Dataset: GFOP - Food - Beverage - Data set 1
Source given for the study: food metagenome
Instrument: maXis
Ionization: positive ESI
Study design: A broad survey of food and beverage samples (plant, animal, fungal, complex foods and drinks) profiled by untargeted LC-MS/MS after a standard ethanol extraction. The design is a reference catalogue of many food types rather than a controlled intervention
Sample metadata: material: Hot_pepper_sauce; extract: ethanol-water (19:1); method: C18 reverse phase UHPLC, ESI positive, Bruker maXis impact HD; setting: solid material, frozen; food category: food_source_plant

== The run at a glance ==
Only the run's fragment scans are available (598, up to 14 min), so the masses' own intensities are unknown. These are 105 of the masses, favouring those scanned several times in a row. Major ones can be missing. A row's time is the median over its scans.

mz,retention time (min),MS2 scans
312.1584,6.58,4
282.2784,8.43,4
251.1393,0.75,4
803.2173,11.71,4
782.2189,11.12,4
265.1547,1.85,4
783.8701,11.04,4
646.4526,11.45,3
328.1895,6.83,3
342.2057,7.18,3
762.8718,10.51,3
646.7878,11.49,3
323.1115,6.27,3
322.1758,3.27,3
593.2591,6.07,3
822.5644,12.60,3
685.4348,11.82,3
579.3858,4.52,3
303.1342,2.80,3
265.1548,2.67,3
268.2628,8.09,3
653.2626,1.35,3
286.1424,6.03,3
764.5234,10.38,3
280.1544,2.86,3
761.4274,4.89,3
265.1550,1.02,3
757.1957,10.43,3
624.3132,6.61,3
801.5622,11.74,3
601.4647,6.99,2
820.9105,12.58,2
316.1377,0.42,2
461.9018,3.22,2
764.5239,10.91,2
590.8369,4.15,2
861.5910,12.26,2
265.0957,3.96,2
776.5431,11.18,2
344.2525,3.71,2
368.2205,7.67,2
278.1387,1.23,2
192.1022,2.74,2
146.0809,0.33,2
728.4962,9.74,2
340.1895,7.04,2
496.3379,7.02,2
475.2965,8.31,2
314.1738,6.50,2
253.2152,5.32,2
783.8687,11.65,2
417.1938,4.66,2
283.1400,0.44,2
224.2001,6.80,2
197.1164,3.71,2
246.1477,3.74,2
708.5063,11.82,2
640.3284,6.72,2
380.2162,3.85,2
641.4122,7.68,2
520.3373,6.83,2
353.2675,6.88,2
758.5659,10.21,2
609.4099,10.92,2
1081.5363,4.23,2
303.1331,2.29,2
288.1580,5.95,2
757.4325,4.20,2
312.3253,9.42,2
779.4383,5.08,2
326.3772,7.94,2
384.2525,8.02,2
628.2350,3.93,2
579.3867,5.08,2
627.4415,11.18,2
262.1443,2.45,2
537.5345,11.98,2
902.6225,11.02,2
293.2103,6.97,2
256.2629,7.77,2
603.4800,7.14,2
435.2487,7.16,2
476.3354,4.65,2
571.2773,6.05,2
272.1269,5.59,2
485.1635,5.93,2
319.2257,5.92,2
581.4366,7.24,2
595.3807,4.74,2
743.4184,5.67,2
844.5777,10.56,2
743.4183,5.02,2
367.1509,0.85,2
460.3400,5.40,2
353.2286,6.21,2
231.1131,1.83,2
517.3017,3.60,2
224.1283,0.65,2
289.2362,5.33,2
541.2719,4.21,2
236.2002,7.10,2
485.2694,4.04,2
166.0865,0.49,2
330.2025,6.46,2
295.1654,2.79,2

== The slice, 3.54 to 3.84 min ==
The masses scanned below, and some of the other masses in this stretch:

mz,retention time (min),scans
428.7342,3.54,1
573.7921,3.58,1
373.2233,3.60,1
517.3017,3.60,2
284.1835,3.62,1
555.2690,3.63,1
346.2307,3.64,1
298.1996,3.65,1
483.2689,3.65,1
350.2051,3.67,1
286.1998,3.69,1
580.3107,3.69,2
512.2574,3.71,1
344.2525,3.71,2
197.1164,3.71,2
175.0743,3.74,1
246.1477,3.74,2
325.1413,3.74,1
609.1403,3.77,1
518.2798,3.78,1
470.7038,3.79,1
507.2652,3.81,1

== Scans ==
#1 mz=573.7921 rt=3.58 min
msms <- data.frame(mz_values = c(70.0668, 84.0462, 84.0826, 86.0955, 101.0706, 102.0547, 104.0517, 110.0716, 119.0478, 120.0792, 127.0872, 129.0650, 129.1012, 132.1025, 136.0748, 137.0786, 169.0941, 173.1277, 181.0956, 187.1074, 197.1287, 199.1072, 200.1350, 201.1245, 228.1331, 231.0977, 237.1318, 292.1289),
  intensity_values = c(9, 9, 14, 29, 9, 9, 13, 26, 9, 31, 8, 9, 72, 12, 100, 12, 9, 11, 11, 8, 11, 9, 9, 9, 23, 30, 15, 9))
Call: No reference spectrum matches. Formula: undetermined. Small ions: 129.0650 C5H9N2O2+, 102.0547 C4H8NO2+, 101.0706 C4H9N2O+, 86.0955 C5H12N+.

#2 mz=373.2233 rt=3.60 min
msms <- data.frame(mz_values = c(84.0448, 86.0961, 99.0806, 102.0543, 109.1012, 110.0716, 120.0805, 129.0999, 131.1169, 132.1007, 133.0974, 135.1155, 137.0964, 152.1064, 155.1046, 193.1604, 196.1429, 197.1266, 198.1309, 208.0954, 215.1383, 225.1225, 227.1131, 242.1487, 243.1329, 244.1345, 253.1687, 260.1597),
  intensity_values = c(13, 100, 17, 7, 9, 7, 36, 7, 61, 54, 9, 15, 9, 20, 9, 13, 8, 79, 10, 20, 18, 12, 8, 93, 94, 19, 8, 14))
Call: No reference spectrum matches. Formula: undetermined. Losses from the precursor: C6H12O6 to 193.1604. Small ions: 137.0964 C9H13O+, 135.1155 C10H15+, 120.0805 C8H10N+, 109.1012 C8H13+, 102.0543 C4H8NO2+, 99.0806 C6H11O+, 86.0961 C5H12N+, 84.0448 C4H6NO+.

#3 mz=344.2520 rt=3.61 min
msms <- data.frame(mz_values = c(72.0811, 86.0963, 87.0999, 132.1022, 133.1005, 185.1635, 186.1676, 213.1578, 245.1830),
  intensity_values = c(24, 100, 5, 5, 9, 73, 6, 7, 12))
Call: C17H34N3O4+; most likely C17H33N3O4 as [M+H]+. No structure assigned.
Possible structures for C17H33N3O4 [M+H]+ (probability):
Val-Ile-Ile, CCC(C)C(NC(=O)C(NC(=O)C(N)C(C)C)C(C)CC)C(=O)O: 0.06
Val-Ile-Leu, CCC(C)C(NC(=O)C(N)C(C)C)C(=O)NC(CC(C)C)C(=O)O: 0.04
Val-Leu-Ile, CCC(C)C(NC(=O)C(CC(C)C)NC(=O)C(N)C(C)C)C(=O)O: 0.03
none of these: 0.87
Peaks:
72.0811 C4H10N+
86.0963 C5H12N+
132.1022 C6H14NO2+
133.1005 C10H13+
185.1635 C10H21N2O+

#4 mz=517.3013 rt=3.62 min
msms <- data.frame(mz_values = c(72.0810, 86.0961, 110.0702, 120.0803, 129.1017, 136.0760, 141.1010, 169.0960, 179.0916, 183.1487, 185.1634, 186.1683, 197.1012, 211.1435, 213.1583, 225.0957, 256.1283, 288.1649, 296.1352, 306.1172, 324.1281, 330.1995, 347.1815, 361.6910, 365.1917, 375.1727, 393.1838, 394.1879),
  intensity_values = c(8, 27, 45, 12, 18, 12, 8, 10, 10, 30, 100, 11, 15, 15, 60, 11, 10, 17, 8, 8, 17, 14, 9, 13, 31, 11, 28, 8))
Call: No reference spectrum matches. Formula: undetermined. Small ions: 136.0760 C8H10NO+, 120.0803 C8H10N+, 110.0702 C5H8N3+, 86.0961 C5H12N+, 72.0810 C4H10N+.

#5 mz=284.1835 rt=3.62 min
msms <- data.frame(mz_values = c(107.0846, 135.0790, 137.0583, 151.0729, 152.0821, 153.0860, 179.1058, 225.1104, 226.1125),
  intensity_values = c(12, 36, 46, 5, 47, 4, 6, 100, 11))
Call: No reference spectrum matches. Formula: undetermined. Losses from the precursor: C3H9N to 225.1104. Small ions: 107.0846 C8H11+.

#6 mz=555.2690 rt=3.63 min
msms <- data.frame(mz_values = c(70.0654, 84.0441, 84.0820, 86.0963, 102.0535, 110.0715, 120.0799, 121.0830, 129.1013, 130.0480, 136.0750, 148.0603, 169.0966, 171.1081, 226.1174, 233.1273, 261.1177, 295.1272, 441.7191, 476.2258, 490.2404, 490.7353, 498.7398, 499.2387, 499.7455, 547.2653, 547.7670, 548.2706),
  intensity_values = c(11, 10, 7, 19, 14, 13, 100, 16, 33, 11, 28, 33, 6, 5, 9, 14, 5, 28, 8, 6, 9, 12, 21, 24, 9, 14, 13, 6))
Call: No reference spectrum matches. Formula: undetermined. Small ions: 120.0799 C8H10N+, 86.0963 C5H12N+, 84.0441 C4H6NO+, 70.0654 C4H8N+.

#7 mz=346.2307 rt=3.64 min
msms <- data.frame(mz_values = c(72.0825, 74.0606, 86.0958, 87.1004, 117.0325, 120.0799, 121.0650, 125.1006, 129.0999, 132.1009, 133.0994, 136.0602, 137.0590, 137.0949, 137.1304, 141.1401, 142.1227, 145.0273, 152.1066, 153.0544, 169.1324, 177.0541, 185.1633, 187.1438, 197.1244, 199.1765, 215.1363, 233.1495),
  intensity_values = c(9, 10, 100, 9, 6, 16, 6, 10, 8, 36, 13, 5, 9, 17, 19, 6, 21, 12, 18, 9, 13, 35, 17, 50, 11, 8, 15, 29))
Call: Tentatively Thr-Leu-Ile, CCC(C)C(NC(=O)C(CC(C)C)NC(=O)C(N)C(C)O)C(=O)O or a related isomer (C16H31N3O5, [M+H]+).
Peaks:
74.0606 C3H8NO+
86.0958 C5H12N+
117.0325 C8H5O+
120.0799 C8H10N+
121.0650 C8H9O+
132.1009 C6H14NO2+
136.0602 C4H10NO4+
137.0590 C8H9O2+
137.0949 C9H13O+
142.1227 C8H16NO+
145.0273 C9H5O2+
152.1066 C9H14NO+
153.0544 C8H9O3+
169.1324 C9H17N2O+
177.0541 C10H9O3+
185.1633 C10H21N2O+
187.1438 C9H19N2O2+
233.1495 C10H21N2O4+

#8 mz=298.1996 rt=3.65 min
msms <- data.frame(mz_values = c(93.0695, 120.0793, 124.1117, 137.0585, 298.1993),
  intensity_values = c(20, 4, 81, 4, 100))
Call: C16H28NO4+; most likely C16H27NO4 as [M+H]+. No structure assigned.
Possible structures for C16H27NO4 [M+H]+ (probability):
C=CCC1(C(=O)OCC)CCN(C(=O)OC(C)(C)C)CC1: 0.12
none of these: 0.88
Peaks:
93.0695 C7H9+
124.1117 C8H14N+
137.0585 C8H9O2+
298.1993 precursor

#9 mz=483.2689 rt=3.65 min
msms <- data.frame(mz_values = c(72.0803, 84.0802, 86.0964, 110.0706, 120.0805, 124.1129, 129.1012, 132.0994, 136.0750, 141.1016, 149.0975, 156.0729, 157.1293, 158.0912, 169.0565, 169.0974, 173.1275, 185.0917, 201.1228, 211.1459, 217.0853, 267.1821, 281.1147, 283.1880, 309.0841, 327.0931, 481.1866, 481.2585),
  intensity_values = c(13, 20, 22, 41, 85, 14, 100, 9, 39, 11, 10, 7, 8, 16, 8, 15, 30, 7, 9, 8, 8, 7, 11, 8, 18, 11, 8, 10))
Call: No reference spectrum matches. Formula: undetermined. Small ions: 158.0912 C6H12N3O2+, 120.0805 C8H10N+, 110.0706 C5H8N3+, 86.0964 C5H12N+, 84.0802 C5H10N+, 72.0803 C4H10N+.

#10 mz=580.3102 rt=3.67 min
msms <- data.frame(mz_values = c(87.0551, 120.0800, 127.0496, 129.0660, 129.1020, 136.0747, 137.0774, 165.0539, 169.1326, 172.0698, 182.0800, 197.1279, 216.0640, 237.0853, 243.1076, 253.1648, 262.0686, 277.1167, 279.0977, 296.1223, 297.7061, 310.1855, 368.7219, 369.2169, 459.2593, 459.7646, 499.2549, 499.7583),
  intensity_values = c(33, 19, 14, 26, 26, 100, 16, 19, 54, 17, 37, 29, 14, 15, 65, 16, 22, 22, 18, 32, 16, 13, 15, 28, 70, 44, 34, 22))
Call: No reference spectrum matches. Formula: undetermined. Small ions: 129.1020 C6H13N2O+, 127.0496 C5H7N2O2+, 120.0800 C8H10N+, 87.0551 C3H7N2O+.

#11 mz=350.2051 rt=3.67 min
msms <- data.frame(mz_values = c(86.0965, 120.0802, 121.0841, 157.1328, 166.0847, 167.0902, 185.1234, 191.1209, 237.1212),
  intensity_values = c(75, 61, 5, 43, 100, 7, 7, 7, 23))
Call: The ion is C18H28N3O4+. Likely class: Polypeptides.
Peaks:
86.0965 C5H12N+
120.0802 C8H10N+
157.1328 C8H17N2O+

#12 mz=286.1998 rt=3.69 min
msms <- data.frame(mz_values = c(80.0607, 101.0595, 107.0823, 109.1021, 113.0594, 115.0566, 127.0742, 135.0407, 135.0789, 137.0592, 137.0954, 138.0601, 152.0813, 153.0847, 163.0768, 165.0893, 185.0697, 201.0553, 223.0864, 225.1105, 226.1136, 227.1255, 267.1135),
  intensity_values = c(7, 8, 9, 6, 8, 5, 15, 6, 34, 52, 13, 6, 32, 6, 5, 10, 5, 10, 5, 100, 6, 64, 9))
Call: Tentative composition C15H28NO4+. Some main peaks are unassigned, so the spectrum may be mixed.

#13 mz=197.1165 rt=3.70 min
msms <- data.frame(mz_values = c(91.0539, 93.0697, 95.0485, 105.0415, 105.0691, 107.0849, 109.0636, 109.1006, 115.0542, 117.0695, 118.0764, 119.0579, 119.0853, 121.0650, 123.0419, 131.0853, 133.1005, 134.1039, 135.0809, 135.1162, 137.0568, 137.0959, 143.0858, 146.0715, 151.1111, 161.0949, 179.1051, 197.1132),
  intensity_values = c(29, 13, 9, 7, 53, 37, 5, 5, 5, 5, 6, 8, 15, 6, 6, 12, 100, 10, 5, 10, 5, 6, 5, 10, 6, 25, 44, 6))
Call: [M+H]+ of Loliolide (C11H16O3); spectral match. CC1(C)CC(O)CC2(C)OC(=O)C=C12. Class: Benzofurans.
Peaks:
91.0539 C7H7+
93.0697 C7H9+
95.0485 C6H7O+
105.0691 C8H9+
107.0849 C8H11+
109.0636 C7H9O+
109.1006 C8H13+
115.0542 C9H7+
117.0695 C9H9+
119.0853 C9H11+
121.0650 C8H9O+
131.0853 C10H11+
133.1005 C10H13+
135.0809 C9H11O+
135.1162 C10H15+
137.0959 C9H13O+
143.0858 C11H11+
151.1111 C10H15O+
161.0949 C11H13O+
179.1051 C11H15O2+

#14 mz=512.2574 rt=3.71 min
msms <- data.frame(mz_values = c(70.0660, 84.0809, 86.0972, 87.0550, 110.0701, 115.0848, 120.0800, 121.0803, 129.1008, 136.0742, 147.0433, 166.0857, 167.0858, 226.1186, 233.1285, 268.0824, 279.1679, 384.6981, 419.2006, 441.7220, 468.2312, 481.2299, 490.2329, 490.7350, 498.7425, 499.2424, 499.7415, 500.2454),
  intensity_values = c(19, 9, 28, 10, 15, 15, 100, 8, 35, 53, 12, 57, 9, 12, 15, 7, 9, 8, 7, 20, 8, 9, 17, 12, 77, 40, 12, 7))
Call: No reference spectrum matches. Formula: undetermined. Small ions: 167.0858 C13H11+, 120.0800 C8H10N+, 110.0701 C5H8N3+, 87.0550 C3H7N2O+, 84.0809 C5H10N+.

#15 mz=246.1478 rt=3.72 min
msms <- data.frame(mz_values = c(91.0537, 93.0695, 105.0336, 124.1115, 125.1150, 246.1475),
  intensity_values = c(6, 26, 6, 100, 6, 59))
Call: [M+H]+ of C15H19NO2; best candidate, uncertain: 3beta-Benzoyloxytropane, CN1C2CCC1CC(OC(=O)c1ccccc1)C2. Likely class: Benzene and substituted derivatives.
Possible structures for C15H19NO2 [M+H]+ (probability):
3beta-Benzoyloxytropane, CN1C2CCC1CC(OC(=O)c1ccccc1)C2: 0.65
none of these: 0.35
Peaks:
91.0537 C7H7+
93.0695 C7H9+
105.0336 C7H5O+
124.1115 C8H14N+
246.1475 precursor

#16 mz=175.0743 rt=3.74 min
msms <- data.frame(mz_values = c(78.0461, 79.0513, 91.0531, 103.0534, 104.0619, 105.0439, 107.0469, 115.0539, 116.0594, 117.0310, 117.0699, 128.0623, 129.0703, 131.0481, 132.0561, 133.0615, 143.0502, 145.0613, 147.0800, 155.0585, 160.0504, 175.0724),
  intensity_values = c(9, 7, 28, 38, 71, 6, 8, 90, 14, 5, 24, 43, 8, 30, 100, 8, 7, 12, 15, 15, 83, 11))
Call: The ion is C11H11O2+.
Possible structures for C11H12O3 [M+H-H2O]+ (probability):
2-methoxy-6-[(E)-prop-1-enyl]benzoic acid, CC=Cc1cccc(OC)c1C(=O)O: 0.08
5-methoxy-1,2-dihydronaphthalene-1,2-diol, COc1cccc2c1C=CC(O)C2O: 0.06
4-hydroxy-5-methoxy-3,4-dihydro-2H-naphthalen-1-one, COc1cccc2c1C(O)CCC2=O: 0.04
Dehydrozingerone, COc1cc(C=CC(C)=O)ccc1O: 0.04
none of these: 0.78
Peaks:
91.0531 C7H7+
103.0534 C8H7+
104.0619 C8H8+•
115.0539 C9H7+
117.0699 C9H9+
128.0623 C10H8+•
129.0703 C10H9+
131.0481 C9H7O+
132.0561 C9H8O+•
147.0800 C10H11O+
160.0504 C10H8O2+•

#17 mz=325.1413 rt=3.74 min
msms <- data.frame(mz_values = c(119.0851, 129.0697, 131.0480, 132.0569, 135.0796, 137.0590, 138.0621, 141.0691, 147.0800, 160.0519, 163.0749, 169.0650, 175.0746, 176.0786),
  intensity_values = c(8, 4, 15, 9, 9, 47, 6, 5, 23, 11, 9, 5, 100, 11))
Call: The ion is C20H21O4+.
Peaks:
119.0851 C9H11+
129.0697 C10H9+
131.0480 C9H7O+
135.0796 C9H11O+
137.0590 C8H9O2+
141.0691 C11H9+
147.0800 C10H11O+
160.0519 C10H8O2+•
163.0749 C10H11O2+
169.0650 C12H9O+
175.0746 C11H11O2+

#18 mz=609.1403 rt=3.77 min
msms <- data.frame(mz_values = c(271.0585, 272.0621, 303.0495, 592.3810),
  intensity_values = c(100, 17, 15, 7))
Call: C27H29O16+; most likely C27H28O16 as [M+H]+. No structure assigned. Likely class: Flavonoids.
Peaks:
271.0585 C15H11O5+
303.0495 C15H11O7+

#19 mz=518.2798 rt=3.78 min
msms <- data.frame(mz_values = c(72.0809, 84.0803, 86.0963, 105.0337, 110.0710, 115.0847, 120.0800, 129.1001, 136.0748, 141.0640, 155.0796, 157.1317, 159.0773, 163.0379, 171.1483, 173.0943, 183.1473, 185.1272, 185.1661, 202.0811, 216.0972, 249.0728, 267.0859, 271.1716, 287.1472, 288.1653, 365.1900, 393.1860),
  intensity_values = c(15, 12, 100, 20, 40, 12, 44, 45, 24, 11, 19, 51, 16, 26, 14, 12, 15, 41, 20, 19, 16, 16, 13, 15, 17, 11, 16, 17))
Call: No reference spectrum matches. Formula: undetermined. Small ions: 120.0800 C8H10N+, 86.0963 C5H12N+, 84.0803 C5H10N+, 72.0809 C4H10N+.

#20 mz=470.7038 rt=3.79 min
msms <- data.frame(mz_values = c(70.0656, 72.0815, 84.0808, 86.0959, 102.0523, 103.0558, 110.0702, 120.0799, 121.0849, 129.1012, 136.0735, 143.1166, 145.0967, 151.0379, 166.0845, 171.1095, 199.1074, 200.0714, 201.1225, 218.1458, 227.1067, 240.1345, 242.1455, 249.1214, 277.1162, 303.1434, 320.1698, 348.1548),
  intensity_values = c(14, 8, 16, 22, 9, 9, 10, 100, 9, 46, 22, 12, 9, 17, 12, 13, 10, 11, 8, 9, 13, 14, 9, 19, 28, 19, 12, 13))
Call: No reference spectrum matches. Formula: undetermined. Small ions: 145.0967 C6H13N2O2+, 120.0799 C8H10N+, 110.0702 C5H8N3+, 86.0959 C5H12N+, 84.0808 C5H10N+, 70.0656 C4H8N+.

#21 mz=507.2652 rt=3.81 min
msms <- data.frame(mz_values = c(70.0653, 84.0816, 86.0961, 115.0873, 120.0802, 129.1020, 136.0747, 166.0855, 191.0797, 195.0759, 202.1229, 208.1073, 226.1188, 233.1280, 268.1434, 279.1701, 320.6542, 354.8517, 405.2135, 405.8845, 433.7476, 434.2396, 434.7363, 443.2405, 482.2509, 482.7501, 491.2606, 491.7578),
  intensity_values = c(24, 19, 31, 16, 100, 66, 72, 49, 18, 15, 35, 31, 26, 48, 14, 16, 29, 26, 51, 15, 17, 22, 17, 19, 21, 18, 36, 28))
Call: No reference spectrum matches. Formula: undetermined. Small ions: 129.1020 C6H13N2O+, 120.0802 C8H10N+, 86.0961 C5H12N+, 70.0653 C4H8N+.

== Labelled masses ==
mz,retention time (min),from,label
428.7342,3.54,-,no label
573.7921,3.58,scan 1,no label
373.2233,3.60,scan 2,no label
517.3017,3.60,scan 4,no label
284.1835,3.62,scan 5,no label
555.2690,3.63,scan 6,no label
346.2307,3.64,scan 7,"tentatively Thr-Leu-Ile or an isomer, C16H31N3O5 [M+H]+"
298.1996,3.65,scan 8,probably C16H27NO4 [M+H]+
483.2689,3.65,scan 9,no label
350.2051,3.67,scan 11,C18H28N3O4+
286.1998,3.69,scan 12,tentatively C15H28NO4+ (the spectrum may be mixed)
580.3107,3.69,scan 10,no label
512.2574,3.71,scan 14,no label
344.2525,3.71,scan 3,probably C17H33N3O4 [M+H]+
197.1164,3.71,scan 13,"putatively Loliolide, C11H16O3 [M+H]+"
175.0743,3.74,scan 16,C11H11O2+
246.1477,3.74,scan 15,"tentatively 3beta-Benzoyloxytropane, C15H19NO2 [M+H]+"
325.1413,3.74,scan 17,C20H21O4+
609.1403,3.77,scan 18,probably C27H28O16 [M+H]+
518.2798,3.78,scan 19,no label
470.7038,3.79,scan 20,no label
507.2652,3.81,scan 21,no label